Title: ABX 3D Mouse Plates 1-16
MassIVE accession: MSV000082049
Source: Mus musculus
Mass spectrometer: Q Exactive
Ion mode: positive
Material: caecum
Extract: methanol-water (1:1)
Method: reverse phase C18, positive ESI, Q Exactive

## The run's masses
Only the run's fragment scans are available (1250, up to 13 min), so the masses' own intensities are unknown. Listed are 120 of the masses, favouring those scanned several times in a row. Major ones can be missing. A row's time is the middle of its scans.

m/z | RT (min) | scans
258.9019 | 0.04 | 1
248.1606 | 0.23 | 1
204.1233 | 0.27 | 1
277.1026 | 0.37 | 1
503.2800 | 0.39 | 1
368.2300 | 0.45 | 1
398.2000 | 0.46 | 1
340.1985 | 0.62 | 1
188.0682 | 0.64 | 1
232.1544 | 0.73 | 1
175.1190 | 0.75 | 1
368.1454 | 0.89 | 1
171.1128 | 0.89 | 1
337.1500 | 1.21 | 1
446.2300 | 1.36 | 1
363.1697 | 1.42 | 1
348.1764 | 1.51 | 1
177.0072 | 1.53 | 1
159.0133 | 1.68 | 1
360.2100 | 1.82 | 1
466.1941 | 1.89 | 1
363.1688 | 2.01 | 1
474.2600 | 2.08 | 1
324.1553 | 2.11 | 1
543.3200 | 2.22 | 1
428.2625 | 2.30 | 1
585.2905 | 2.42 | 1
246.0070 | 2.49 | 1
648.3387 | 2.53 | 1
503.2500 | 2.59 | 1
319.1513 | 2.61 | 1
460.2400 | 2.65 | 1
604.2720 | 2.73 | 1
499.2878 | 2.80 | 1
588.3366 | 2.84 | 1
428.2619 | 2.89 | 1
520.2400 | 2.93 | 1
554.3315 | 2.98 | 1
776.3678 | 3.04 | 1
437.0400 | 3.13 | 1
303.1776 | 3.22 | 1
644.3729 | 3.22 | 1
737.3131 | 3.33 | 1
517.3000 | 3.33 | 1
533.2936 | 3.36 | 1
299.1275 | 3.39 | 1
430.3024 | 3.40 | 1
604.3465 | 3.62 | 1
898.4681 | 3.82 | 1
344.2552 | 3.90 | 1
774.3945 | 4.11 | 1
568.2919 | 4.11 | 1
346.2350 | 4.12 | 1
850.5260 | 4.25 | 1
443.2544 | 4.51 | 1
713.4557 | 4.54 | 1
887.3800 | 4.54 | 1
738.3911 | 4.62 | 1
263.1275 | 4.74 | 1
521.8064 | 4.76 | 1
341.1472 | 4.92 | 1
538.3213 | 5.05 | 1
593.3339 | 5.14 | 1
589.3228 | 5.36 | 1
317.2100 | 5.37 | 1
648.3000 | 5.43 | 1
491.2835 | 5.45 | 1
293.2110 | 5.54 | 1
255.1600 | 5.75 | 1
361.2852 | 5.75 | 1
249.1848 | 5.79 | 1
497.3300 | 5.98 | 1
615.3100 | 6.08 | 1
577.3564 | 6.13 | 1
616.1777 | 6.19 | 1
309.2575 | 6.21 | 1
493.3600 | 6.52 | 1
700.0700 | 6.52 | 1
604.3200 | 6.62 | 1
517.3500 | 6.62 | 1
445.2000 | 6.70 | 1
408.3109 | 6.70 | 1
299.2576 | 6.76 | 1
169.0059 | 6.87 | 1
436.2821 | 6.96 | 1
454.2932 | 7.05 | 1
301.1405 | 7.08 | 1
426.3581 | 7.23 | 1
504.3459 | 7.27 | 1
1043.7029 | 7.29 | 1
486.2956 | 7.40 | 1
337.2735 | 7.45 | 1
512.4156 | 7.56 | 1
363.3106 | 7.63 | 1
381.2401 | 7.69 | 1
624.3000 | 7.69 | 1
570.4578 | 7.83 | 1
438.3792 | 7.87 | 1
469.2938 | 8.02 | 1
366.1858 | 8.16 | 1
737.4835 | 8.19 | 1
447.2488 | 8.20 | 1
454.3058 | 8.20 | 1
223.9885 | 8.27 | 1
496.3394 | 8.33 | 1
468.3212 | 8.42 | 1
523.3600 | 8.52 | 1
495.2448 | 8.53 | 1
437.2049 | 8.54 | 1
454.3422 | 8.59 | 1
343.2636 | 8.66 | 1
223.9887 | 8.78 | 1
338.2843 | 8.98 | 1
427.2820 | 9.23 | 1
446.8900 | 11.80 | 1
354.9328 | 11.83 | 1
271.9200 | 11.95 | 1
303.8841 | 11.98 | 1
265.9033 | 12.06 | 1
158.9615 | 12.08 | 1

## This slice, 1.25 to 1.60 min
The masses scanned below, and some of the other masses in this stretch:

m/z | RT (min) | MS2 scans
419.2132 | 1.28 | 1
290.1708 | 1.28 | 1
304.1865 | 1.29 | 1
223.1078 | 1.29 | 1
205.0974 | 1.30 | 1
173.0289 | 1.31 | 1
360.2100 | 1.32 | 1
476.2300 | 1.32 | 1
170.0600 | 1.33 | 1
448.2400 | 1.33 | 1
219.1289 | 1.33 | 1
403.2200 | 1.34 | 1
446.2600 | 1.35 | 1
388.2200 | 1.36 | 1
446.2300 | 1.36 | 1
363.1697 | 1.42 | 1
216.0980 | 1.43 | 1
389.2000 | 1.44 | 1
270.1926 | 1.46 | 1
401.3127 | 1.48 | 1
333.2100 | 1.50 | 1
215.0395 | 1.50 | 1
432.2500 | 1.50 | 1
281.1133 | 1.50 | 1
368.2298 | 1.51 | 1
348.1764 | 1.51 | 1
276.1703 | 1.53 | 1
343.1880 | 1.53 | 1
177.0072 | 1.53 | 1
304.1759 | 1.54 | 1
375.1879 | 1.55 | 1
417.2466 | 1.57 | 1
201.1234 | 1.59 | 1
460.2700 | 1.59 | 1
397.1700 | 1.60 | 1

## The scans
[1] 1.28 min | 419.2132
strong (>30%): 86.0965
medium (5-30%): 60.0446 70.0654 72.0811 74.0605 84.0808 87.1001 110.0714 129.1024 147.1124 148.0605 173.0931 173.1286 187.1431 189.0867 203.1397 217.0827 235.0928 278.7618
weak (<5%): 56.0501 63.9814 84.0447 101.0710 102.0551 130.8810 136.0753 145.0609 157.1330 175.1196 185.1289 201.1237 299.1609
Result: Ion C17H31N4O8+, likely [M+H]+ of C17H30N4O8; structure open.
Peaks: 60.0446: C2H6NO+; 70.0654: C4H8N+; 72.0811: C4H10N+; 74.0605: C3H8NO+; 84.0447: C4H6NO+; 84.0808: C5H10N+; 86.0965: C5H12N+; 101.0710: C4H9N2O+; 102.0551: C4H8NO2+; 110.0714: C5H8N3+; 136.0753: C8H10NO+; 145.0609: C5H9N2O3+; 147.1124: C6H15N2O2+; 148.0605: C5H10NO4+; 157.1330: C8H17N2O+; 173.0931: C7H13N2O3+; 173.1286: C8H17N2O2+; 175.1196: C6H15N4O2+; 185.1289: C9H17N2O2+; 189.0867: C7H13N2O4+; 201.1237: C9H17N2O3+; 203.1397: C9H19N2O3+; 217.0827: C8H13N2O5+; 235.0928: C8H15N2O6+ (C9H16N2O2 lost)

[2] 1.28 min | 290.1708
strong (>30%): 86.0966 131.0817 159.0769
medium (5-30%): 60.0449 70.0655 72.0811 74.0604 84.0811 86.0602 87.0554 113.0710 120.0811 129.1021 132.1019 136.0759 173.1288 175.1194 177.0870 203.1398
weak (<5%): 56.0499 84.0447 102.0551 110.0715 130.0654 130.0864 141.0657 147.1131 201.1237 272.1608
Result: Ion C12H24N3O5+, likely [M+H]+ of C12H23N3O5; structure open. Class: Carboxylic acids and derivatives.
Peaks: 60.0449: C2H6NO+; 70.0655: C4H8N+; 72.0811: C4H10N+; 74.0604: C3H8NO+; 84.0447: C4H6NO+; 84.0811: C5H10N+; 86.0602: C4H8NO+; 86.0966: C5H12N+; 87.0554: C3H7N2O+; 113.0710: C5H9N2O+ (C7H15NO4 lost); 120.0811: C8H10N+; 131.0817: C5H11N2O2+ (C7H13NO3 lost); 132.1019: C6H14NO2+ (C6H10N2O3 lost); 136.0759: C8H10NO+; 141.0657: C6H9N2O2+ (C6H15NO3 lost); 159.0769: C6H11N2O3+ (C6H13NO2 lost); 173.1288: C8H17N2O2+ (C4H7NO3 lost); 177.0870: C6H13N2O4+ (C6H11NO lost); 201.1237: C9H17N2O3+ (C3H7NO2 lost); 203.1398: C9H19N2O3+ (C3H5NO2 lost)
Possible structures for C12H23N3O5 [M+H]+ (probability): Gly-Thr-Leu, CC(C)CC(NC(=O)C(NC(=O)CN)C(C)O)C(=O)O: 14%; Gly-Thr-Ile, CCC(C)C(NC(=O)C(NC(=O)CN)C(C)O)C(=O)O: 3%; none of these: 83%

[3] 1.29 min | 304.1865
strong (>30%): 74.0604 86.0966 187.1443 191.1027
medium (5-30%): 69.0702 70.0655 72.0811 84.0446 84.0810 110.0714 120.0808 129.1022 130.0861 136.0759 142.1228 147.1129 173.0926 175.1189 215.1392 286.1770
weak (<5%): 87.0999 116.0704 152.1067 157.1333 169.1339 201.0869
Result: Ion C13H26N3O5+, likely [M+H]+ of C13H25N3O5; structure open. Class: Polypeptides.
Peaks: 69.0702: C5H9+; 70.0655: C4H8N+; 72.0811: C4H10N+; 74.0604: C3H8NO+; 84.0446: C4H6NO+; 84.0810: C5H10N+; 86.0966: C5H12N+; 110.0714: C5H8N3+ (C8H18O5 lost); 120.0808: C8H10N+; 130.0861: C6H12NO2+ (C7H14N2O3 lost); 136.0759: C8H10NO+; 142.1228: C8H16NO+ (C5H10N2O4 lost); 147.1129: C6H15N2O2+ (C7H11NO3 lost); 173.0926: C7H13N2O3+ (C6H13NO2 lost); 187.1443: C9H19N2O2+ (C4H7NO3 lost); 191.1027: C7H15N2O4+ (C6H11NO lost); 201.0869: C8H13N2O4+ (C5H13NO lost); 215.1392: C10H19N2O3+ (C3H7NO2 lost); 286.1770: C13H24N3O4+ (H2O lost)
Possible structures for C13H25N3O5 [M+H]+ (probability): Ile-Thr-Ala, CCC(C)C(N)C(=O)NC(C(=O)NC(C)C(=O)O)C(C)O: 45%; Leu-Thr-Ala, CC(C)CC(N)C(=O)NC(C(=O)NC(C)C(=O)O)C(C)O: 6%; none of these: 49%

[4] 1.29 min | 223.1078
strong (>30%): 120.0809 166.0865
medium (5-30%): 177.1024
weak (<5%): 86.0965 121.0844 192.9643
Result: Neutral formula C11H14N2O3 ([M+H]+); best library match Glycyl-L-phenylalanine, SMILES NCC(=O)NC(Cc1ccccc1)C(=O)O. Belongs to Organic acids and derivatives / Carboxylic acids and derivatives.
Peaks: 120.0809: C8H10N+ phenylalanine immonium; 166.0865: C9H12NO2+ from *NC(Cc1ccccc1)C(=O)O; 177.1024: C10H13N2O+ (CH2O2 lost)

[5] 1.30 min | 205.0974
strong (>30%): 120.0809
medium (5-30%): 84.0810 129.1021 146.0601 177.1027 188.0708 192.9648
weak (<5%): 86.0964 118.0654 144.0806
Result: The ion is C11H13N2O2+.
Peaks: 84.0810: C5H10N+ (C6H3NO2 lost); 120.0809: C8H10N+ (C3H3NO2 lost); 146.0601: C9H8NO+ (C2H5NO lost); 177.1027: C10H13N2O+ (CO lost); 188.0708: C11H10NO2+ (NH3 lost)
Possible structures for C11H12N2O2 [M+H]+ (probability): O=C1CNC(=O)C(Cc2ccccc2)N1: 25%; none of these: 75%

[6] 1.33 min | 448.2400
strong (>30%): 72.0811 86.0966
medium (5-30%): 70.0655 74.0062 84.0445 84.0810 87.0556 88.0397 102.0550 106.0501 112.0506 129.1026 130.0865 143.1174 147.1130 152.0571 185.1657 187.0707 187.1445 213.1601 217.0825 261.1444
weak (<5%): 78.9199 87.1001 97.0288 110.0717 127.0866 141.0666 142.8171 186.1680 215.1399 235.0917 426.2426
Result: Tentative composition C18H34N5O8+. This ion alone may not settle the call.
Peaks: 70.0655: C4H8N+; 72.0811: C4H10N+; 84.0445: C4H6NO+; 84.0810: C5H10N+; 86.0966: C5H12N+; 87.0556: C3H7N2O+; 88.0397: C3H6NO2+; 102.0550: C4H8NO2+; 106.0501: C3H8NO3+; 112.0506: C4H6N3O+; 127.0866: C6H11N2O+; 130.0865: C6H12NO2+; 143.1174: C7H15N2O+; 147.1130: C6H15N2O2+; 152.0571: C5H6N5O+; 185.1657: C10H21N2O+; 187.0707: C7H11N2O4+; 187.1445: C9H19N2O2+; 213.1601: C11H21N2O2+; 215.1399: C10H19N2O3+; 217.0825: C8H13N2O5+; 261.1444: C11H21N2O5+ (C7H13N3O3 lost)

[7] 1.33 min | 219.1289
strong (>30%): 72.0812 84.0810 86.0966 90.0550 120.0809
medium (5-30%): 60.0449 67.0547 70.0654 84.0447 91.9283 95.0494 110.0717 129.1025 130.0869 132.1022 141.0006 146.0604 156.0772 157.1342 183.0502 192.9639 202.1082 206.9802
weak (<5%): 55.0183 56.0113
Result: By mass alone: 157.1342 C8H17N2O+, 86.0966 C5H12N+, 84.0810 C5H10N+, 84.0447 C4H6NO+, 72.0812 C4H10N+, 70.0654 C4H8N+, 60.0449 C2H6NO+.

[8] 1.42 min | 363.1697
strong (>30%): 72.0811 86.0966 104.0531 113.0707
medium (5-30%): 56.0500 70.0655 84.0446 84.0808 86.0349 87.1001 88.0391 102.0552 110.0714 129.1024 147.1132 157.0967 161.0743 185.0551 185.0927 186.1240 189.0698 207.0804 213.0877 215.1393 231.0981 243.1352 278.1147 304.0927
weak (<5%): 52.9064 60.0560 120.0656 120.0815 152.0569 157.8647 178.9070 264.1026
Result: Ion C14H27N4O5S+, likely [M+H]+ of C14H26N4O5S; structure open.
Peaks: 56.0500: C3H6N+; 70.0655: C4H8N+; 72.0811: C4H10N+; 84.0446: C4H6NO+; 84.0808: C5H10N+; 86.0966: C5H12N+; 88.0391: C3H6NO2+; 102.0552: C4H8NO2+; 104.0531: C4H10NS+; 110.0714: C5H8N3+; 113.0707: C5H9N2O+; 120.0815: C8H10N+; 147.1132: C6H15N2O2+; 157.0967: C7H13N2O2+; 161.0743: C6H13N2OS+; 185.0551: C7H9N2O4+ (C7H18N2OS lost); 185.0927: C8H13N2O3+ (C6H14N2O2S lost); 186.1240: C8H16N3O2+ (C6H11NO3S lost); 189.0698: C7H13N2O2S+ (C7H14N2O3 lost); 207.0804: C7H15N2O3S+ (C7H12N2O2 lost); 213.0877: C9H13N2O4+ (C5H14N2OS lost); 215.1393: C10H19N2O3+ (C4H8N2O2S lost); 231.0981: C9H15N2O5+ (C5H12N2S lost); 243.1352: C11H19N2O4+ (C3H8N2OS lost)
Possible structures for C14H26N4O5S [M+H]+ (probability): CSCCC(NC(=O)CNC(=O)C(N)C(C)C)C(=O)NCC(=O)O (in silico): 11%; none of these: 89%

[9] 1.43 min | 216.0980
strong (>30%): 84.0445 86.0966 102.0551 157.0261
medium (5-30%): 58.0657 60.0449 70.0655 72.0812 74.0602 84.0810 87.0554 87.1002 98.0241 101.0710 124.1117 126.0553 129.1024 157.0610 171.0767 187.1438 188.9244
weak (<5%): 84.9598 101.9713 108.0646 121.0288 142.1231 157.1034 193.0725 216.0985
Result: Ion C8H14N3O4+, likely [M+H]+ of C8H13N3O4; structure open. Class: Carboxylic acids and derivatives.
Peaks: 58.0657: C3H8N+ (C5H6N2O4 lost); 60.0449: C2H6NO+ (C6H8N2O3 lost); 70.0655: C4H8N+ (C4H6N2O4 lost); 72.0812: C4H10N+ (C4H4N2O4 lost); 74.0602: C3H8NO+ (C5H6N2O3 lost); 84.0445: C4H6NO+ (C4H8N2O3 lost); 84.0810: C5H10N+ (C3H4N2O4 lost); 86.0966: C5H12N+ (C3H2N2O4 lost); 87.0554: C3H7N2O+ (C5H7NO3 lost); 98.0241: C4H4NO2+ (C4H10N2O2 lost); 101.0710: C4H9N2O+ (C4H5NO3 lost); 102.0551: C4H8NO2+ (C4H6N2O2 lost); 121.0288: C7H5O2+; 126.0553: C6H8NO2+ (C2H6N2O2 lost); 157.0610: C6H9N2O3+ (C2H5NO lost); 171.0767: C7H11N2O3+ (CH3NO lost); 216.0985: precursor

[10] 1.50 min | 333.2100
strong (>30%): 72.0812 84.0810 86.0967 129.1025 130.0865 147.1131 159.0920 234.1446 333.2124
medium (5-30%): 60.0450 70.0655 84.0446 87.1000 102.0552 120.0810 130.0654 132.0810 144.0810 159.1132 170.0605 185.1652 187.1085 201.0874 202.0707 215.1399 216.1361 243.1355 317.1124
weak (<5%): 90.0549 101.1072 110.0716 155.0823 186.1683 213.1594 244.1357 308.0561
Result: By mass alone: 159.0920 C10H11N2+, 147.1131 C6H15N2O2+, 144.0810 C10H10N+, 132.0810 C9H10N+, 130.0865 C6H12NO2+, 130.0654 C9H8N+, 120.0810 C8H10N+, 102.0552 C4H8NO2+, 86.0967 C5H12N+, 84.0810 C5H10N+, 84.0446 C4H6NO+, 72.0812 C4H10N+, 70.0655 C4H8N+, 60.0450 C2H6NO+.

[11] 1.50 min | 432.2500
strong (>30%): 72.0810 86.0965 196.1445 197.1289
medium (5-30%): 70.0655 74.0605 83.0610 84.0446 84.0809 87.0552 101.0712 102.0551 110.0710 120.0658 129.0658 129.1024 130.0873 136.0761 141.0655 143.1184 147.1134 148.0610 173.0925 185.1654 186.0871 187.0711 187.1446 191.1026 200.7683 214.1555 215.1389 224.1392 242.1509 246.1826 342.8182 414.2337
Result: By mass alone: 173.0925 C7H13N2O3+, 148.0610 C5H10NO4+, 147.1134 C6H15N2O2+, 143.1184 C7H15N2O+, 141.0655 C6H9N2O2+, 136.0761 C8H10NO+, 129.0658 C5H9N2O2+, 120.0658 C4H10NO3+, 110.0710 C5H8N3+, 102.0551 C4H8NO2+, 101.0712 C4H9N2O+, 87.0552 C3H7N2O+, 86.0965 C5H12N+, 84.0809 C5H10N+, 84.0446 C4H6NO+, 83.0610 C4H7N2+, 74.0605 C3H8NO+, 72.0810 C4H10N+, 70.0655 C4H8N+. Candidate ion formulas, none certain: C23H34N3O5+, score 0.14.

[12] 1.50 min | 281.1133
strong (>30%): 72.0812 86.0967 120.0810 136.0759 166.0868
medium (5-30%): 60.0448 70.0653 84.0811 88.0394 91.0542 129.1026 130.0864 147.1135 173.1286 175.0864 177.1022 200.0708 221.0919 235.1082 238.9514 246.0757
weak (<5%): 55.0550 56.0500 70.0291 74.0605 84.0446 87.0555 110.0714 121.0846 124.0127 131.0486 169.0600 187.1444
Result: The ion is C13H17N2O5+.
Peaks: 60.0448: C2H6NO+; 70.0653: C4H8N+; 72.0812: C4H10N+; 84.0446: C4H6NO+ (C9H11NO4 lost); 84.0811: C5H10N+ (C8H7NO5 lost); 86.0967: C5H12N+ (C8H5NO5 lost); 87.0555: C3H7N2O+ (C10H10O4 lost); 88.0394: C3H6NO2+ (C10H11NO3 lost); 91.0542: C7H7+ (C6H10N2O5 lost); 120.0810: C8H10N+ (C5H7NO5 lost); 130.0864: C6H12NO2+ (C7H5NO3 lost); 136.0759: C8H10NO+ (C5H7NO4 lost); 166.0868: C9H12NO2+ (C4H5NO3 lost); 175.0864: C10H11N2O+ (C3H6O4 lost); 177.1022: C10H13N2O+ (C3H4O4 lost); 200.0708: C12H10NO2+; 221.0919: C11H13N2O3+ (C2H4O2 lost); 235.1082: C12H15N2O3+ (CH2O2 lost); 246.0757: C13H12NO4+ (H2O + NH3 lost)

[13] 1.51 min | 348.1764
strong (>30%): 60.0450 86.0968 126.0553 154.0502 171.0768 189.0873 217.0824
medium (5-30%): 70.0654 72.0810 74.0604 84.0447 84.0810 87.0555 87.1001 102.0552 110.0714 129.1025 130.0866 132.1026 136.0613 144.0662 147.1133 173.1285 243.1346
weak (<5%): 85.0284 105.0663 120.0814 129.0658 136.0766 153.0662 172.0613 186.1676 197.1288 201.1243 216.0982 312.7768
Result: Ion C14H26N3O7+, likely [M+H]+ of C14H25N3O7; structure open.
Peaks: 60.0450: C2H6NO+; 70.0654: C4H8N+; 72.0810: C4H10N+; 74.0604: C3H8NO+; 84.0447: C4H6NO+; 84.0810: C5H10N+; 86.0968: C5H12N+; 87.0555: C3H7N2O+; 102.0552: C4H8NO2+; 110.0714: C5H8N3+; 126.0553: C6H8NO2+; 130.0866: C6H12NO2+; 132.1026: C6H14NO2+; 136.0613: C4H10NO4+; 144.0662: C6H10NO3+; 147.1133: C6H15N2O2+; 154.0502: C7H8NO3+ (C7H18N2O4 lost); 171.0768: C7H11N2O3+ (C7H15NO4 lost); 172.0613: C7H10NO4+ (C7H16N2O3 lost); 173.1285: C8H17N2O2+ (C6H9NO5 lost); 189.0873: C7H13N2O4+ (C7H13NO3 lost); 197.1288: C10H17N2O2+ (C4H9NO5 lost); 201.1243: C9H17N2O3+ (C5H9NO4 lost); 217.0824: C8H13N2O5+ (C6H13NO2 lost); 243.1346: C11H19N2O4+ (C3H7NO3 lost)
Possible structures for C14H25N3O7 [M+H]+ (probability): Ser-Glu-Leu, CC(C)CC(NC(=O)C(CCC(=O)O)NC(=O)C(N)CO)C(=O)O: 24%; Ser-Glu-Ile, CCC(C)C(NC(=O)C(CCC(=O)O)NC(=O)C(N)CO)C(=O)O: 7%; none of these: 69%

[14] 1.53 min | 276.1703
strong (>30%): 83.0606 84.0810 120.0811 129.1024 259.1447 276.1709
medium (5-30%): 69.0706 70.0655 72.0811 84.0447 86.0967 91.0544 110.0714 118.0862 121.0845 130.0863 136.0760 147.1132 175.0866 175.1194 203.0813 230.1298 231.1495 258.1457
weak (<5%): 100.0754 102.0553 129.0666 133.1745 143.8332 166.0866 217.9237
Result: Tentative composition C15H22N3O2+. This ion alone may not settle the call.
Peaks: 69.0706: C5H9+; 70.0655: C4H8N+; 72.0811: C4H10N+; 83.0606: C4H7N2+ (C11H15NO2 lost); 84.0447: C4H6NO+ (C11H16N2O lost); 84.0810: C5H10N+ (C10H12N2O2 lost); 86.0967: C5H12N+ (C10H10N2O2 lost); 91.0544: C7H7+ (C8H15N3O2 lost); 100.0754: C5H10NO+ (C10H12N2O lost); 102.0553: C4H8NO2+ (C11H14N2 lost); 110.0714: C5H8N3+ (C10H14O2 lost); 118.0862: C5H12NO2+ (C10H10N2 lost); 120.0811: C8H10N+ (C7H12N2O2 lost); 130.0863: C6H12NO2+ (C9H10N2 lost); 136.0760: C8H10NO+ (C7H12N2O lost); 147.1132: C6H15N2O2+ (C9H7N lost); 166.0866: C9H12NO2+ (C6H10N2 lost); 175.0866: C10H11N2O+ (C5H11NO lost); 203.0813: C11H11N2O2+ (C4H11N lost); 230.1298: C13H16N3O+ (C2H6O lost); 231.1495: C14H19N2O+ (CH3NO lost); 259.1447: C15H19N2O2+ (NH3 lost); 276.1709: precursor

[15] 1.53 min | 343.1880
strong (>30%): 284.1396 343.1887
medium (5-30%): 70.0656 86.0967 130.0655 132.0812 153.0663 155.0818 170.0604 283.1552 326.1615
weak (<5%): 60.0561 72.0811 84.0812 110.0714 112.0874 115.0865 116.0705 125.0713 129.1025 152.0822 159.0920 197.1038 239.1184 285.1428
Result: [M+H]+ of C17H22N6O2; a weak lead is NC(N)=NCCCC1NC(=O)C(Cc2c[nH]c3ccccc23)NC1=O or something close to it. Class: Indoles and derivatives.
Peaks: 70.0656: C4H8N+; 72.0811: C4H10N+; 84.0812: C5H10N+; 86.0967: C5H12N+; 110.0714: C5H8N3+; 115.0865: C5H11N2O+; 125.0713: C6H9N2O+; 130.0655: C9H8N+; 132.0812: C9H10N+; 152.0822: C7H10N3O+ (C10H13N3O lost); 153.0663: C7H9N2O2+ (C10H14N4 lost); 155.0818: C7H11N2O2+ (C10H12N4 lost); 159.0920: C10H11N2+ (C7H12N4O2 lost); 170.0604: C11H8NO+ (C6H15N5O lost); 197.1038: C8H13N4O2+ (C9H10N2 lost); 239.1184: C15H15N2O+ (C2H8N4O lost); 283.1552: C16H19N4O+ (CH4N2O lost); 284.1396: C16H18N3O2+ (CH5N3 lost); 326.1615: C17H20N5O2+ (NH3 lost); 343.1887: precursor

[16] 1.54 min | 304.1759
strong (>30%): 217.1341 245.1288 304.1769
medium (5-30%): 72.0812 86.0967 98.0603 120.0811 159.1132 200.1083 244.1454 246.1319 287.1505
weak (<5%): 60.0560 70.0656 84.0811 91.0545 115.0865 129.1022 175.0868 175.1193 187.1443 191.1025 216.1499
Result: [M+H]+ of C15H21N5O2; probably N=C(N)NCCCC1NC(=O)C(Cc2ccccc2)NC1=O or a near isomer.
Peaks: 70.0656: C4H8N+; 72.0812: C4H10N+; 84.0811: C5H10N+; 86.0967: C5H12N+; 98.0603: C5H8NO+; 120.0811: C8H10N+ (C7H12N4O2 lost); 159.1132: C7H15N2O2+ (C8H7N3 lost); 217.1341: C13H17N2O+ (C2H5N3O lost); 244.1454: C14H18N3O+ (CH4N2O lost); 245.1288: C14H17N2O2+ (CH5N3 lost); 287.1505: C15H19N4O2+ (NH3 lost); 304.1769: precursor

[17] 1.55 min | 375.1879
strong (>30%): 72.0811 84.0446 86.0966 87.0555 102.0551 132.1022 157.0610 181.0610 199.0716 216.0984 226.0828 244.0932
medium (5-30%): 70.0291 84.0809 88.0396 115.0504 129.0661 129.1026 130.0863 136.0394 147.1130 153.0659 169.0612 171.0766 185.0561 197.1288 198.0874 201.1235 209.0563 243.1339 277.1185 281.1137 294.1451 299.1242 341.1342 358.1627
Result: Ion C15H27N4O7+, likely [M+H]+ of C15H26N4O7; structure open.
Peaks: 70.0291: C3H4NO+; 72.0811: C4H10N+; 84.0446: C4H6NO+; 84.0809: C5H10N+; 86.0966: C5H12N+; 87.0555: C3H7N2O+; 88.0396: C3H6NO2+; 102.0551: C4H8NO2+; 115.0504: C4H7N2O2+; 129.0661: C5H9N2O2+; 130.0863: C6H12NO2+; 132.1022: C6H14NO2+; 136.0394: C7H6NO2+; 147.1130: C6H15N2O2+; 153.0659: C7H9N2O2+; 157.0610: C6H9N2O3+; 169.0612: C7H9N2O3+; 171.0766: C7H11N2O3+; 181.0610: C8H9N2O3+ (C7H18N2O4 lost); 185.0561: C7H9N2O4+ (C8H18N2O3 lost); 197.1288: C10H17N2O2+ (C5H10N2O5 lost); 198.0874: C8H12N3O3+ (C7H15NO4 lost); 199.0716: C8H11N2O4+ (C7H16N2O3 lost); 201.1235: C9H17N2O3+ (C6H10N2O4 lost); 216.0984: C8H14N3O4+ (C7H13NO3 lost); 226.0828: C9H12N3O4+ (C6H15NO3 lost); 243.1339: C11H19N2O4+ (C4H8N2O3 lost); 244.0932: C9H14N3O5+ (C6H13NO2 lost); 277.1185: C14H17N2O4+; 281.1137: C13H17N2O5+; 294.1451: C14H20N3O4+; 299.1242: C13H19N2O6+ (C2H8N2O lost)
Possible structures for C15H26N4O7 [M+H]+ (probability): Asn-Glu-Ile, CCC(C)C(NC(=O)C(CCC(=O)O)NC(=O)C(N)CC(N)=O)C(=O)O: 9%; Asn-Glu-Leu, CC(C)CC(NC(=O)C(CCC(=O)O)NC(=O)C(N)CC(N)=O)C(=O)O: 6%; none of these: 85%

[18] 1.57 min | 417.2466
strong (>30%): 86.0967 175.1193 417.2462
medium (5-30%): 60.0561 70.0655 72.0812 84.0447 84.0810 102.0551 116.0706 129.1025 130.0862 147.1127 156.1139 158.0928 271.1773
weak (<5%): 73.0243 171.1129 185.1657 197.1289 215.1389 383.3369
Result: Ion C17H33N6O6+, likely [M+H]+ of C17H32N6O6; structure open.
Peaks: 70.0655: C4H8N+; 72.0812: C4H10N+; 84.0447: C4H6NO+; 84.0810: C5H10N+; 86.0967: C5H12N+; 102.0551: C4H8NO2+; 116.0706: C5H10NO2+; 130.0862: C6H12NO2+; 147.1127: C6H15N2O2+; 156.1139: C7H14N3O+; 158.0928: C6H12N3O2+; 171.1129: C8H15N2O2+; 175.1193: C6H15N4O2+; 185.1657: C10H21N2O+; 197.1289: C10H17N2O2+; 215.1389: C10H19N2O3+; 271.1773: C12H23N4O3+ (C5H10N2O3 lost); 417.2462: precursor

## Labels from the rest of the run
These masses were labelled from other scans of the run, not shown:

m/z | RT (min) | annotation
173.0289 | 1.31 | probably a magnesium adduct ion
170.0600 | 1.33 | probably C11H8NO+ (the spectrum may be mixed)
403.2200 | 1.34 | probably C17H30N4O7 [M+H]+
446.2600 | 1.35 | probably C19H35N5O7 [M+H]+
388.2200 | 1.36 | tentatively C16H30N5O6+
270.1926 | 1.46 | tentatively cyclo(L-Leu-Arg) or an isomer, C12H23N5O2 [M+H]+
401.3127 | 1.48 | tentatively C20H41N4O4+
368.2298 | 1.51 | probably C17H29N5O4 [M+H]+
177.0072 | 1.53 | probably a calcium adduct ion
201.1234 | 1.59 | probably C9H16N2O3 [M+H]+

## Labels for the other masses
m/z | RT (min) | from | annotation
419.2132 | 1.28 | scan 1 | probably C17H30N4O8 [M+H]+
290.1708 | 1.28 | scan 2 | probably C12H23N3O5 [M+H]+
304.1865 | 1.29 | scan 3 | probably C13H25N3O5 [M+H]+
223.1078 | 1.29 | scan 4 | putatively Glycyl-L-phenylalanine, C11H14N2O3 [M+H]+
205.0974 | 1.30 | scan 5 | C11H13N2O2+
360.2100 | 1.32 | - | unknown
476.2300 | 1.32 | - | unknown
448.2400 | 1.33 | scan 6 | tentatively C18H34N5O8+
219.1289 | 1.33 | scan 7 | unknown
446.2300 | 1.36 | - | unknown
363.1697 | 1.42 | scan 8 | probably C14H26N4O5S [M+H]+
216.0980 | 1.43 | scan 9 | probably C8H13N3O4 [M+H]+
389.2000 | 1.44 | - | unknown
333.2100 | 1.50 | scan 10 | unknown
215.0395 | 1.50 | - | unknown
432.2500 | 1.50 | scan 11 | unknown
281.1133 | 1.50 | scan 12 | C13H17N2O5+
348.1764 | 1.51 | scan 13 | probably C14H25N3O7 [M+H]+
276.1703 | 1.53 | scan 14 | tentatively C15H22N3O2+
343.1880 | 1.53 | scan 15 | tentatively NC(N)=NCCCC1NC(=O)C(Cc2c[nH]c3ccccc23)NC1=O or an isomer, C17H22N6O2 [M+H]+
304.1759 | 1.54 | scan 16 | likely N=C(N)NCCCC1NC(=O)C(Cc2ccccc2)NC1=O or an isomer, C15H21N5O2 [M+H]+
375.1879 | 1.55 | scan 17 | probably C15H26N4O7 [M+H]+
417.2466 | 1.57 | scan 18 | probably C17H32N6O6 [M+H]+
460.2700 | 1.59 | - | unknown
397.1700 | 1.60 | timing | probably [M+Na]+ of the molecule that gives 375.1879 (C15H26N4O7)

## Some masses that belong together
- At 1.55 min, 2 masses probably come from one molecule, C15H26N4O7: 375.1879 [M+H]+ and 397.1700 [M+Na]+.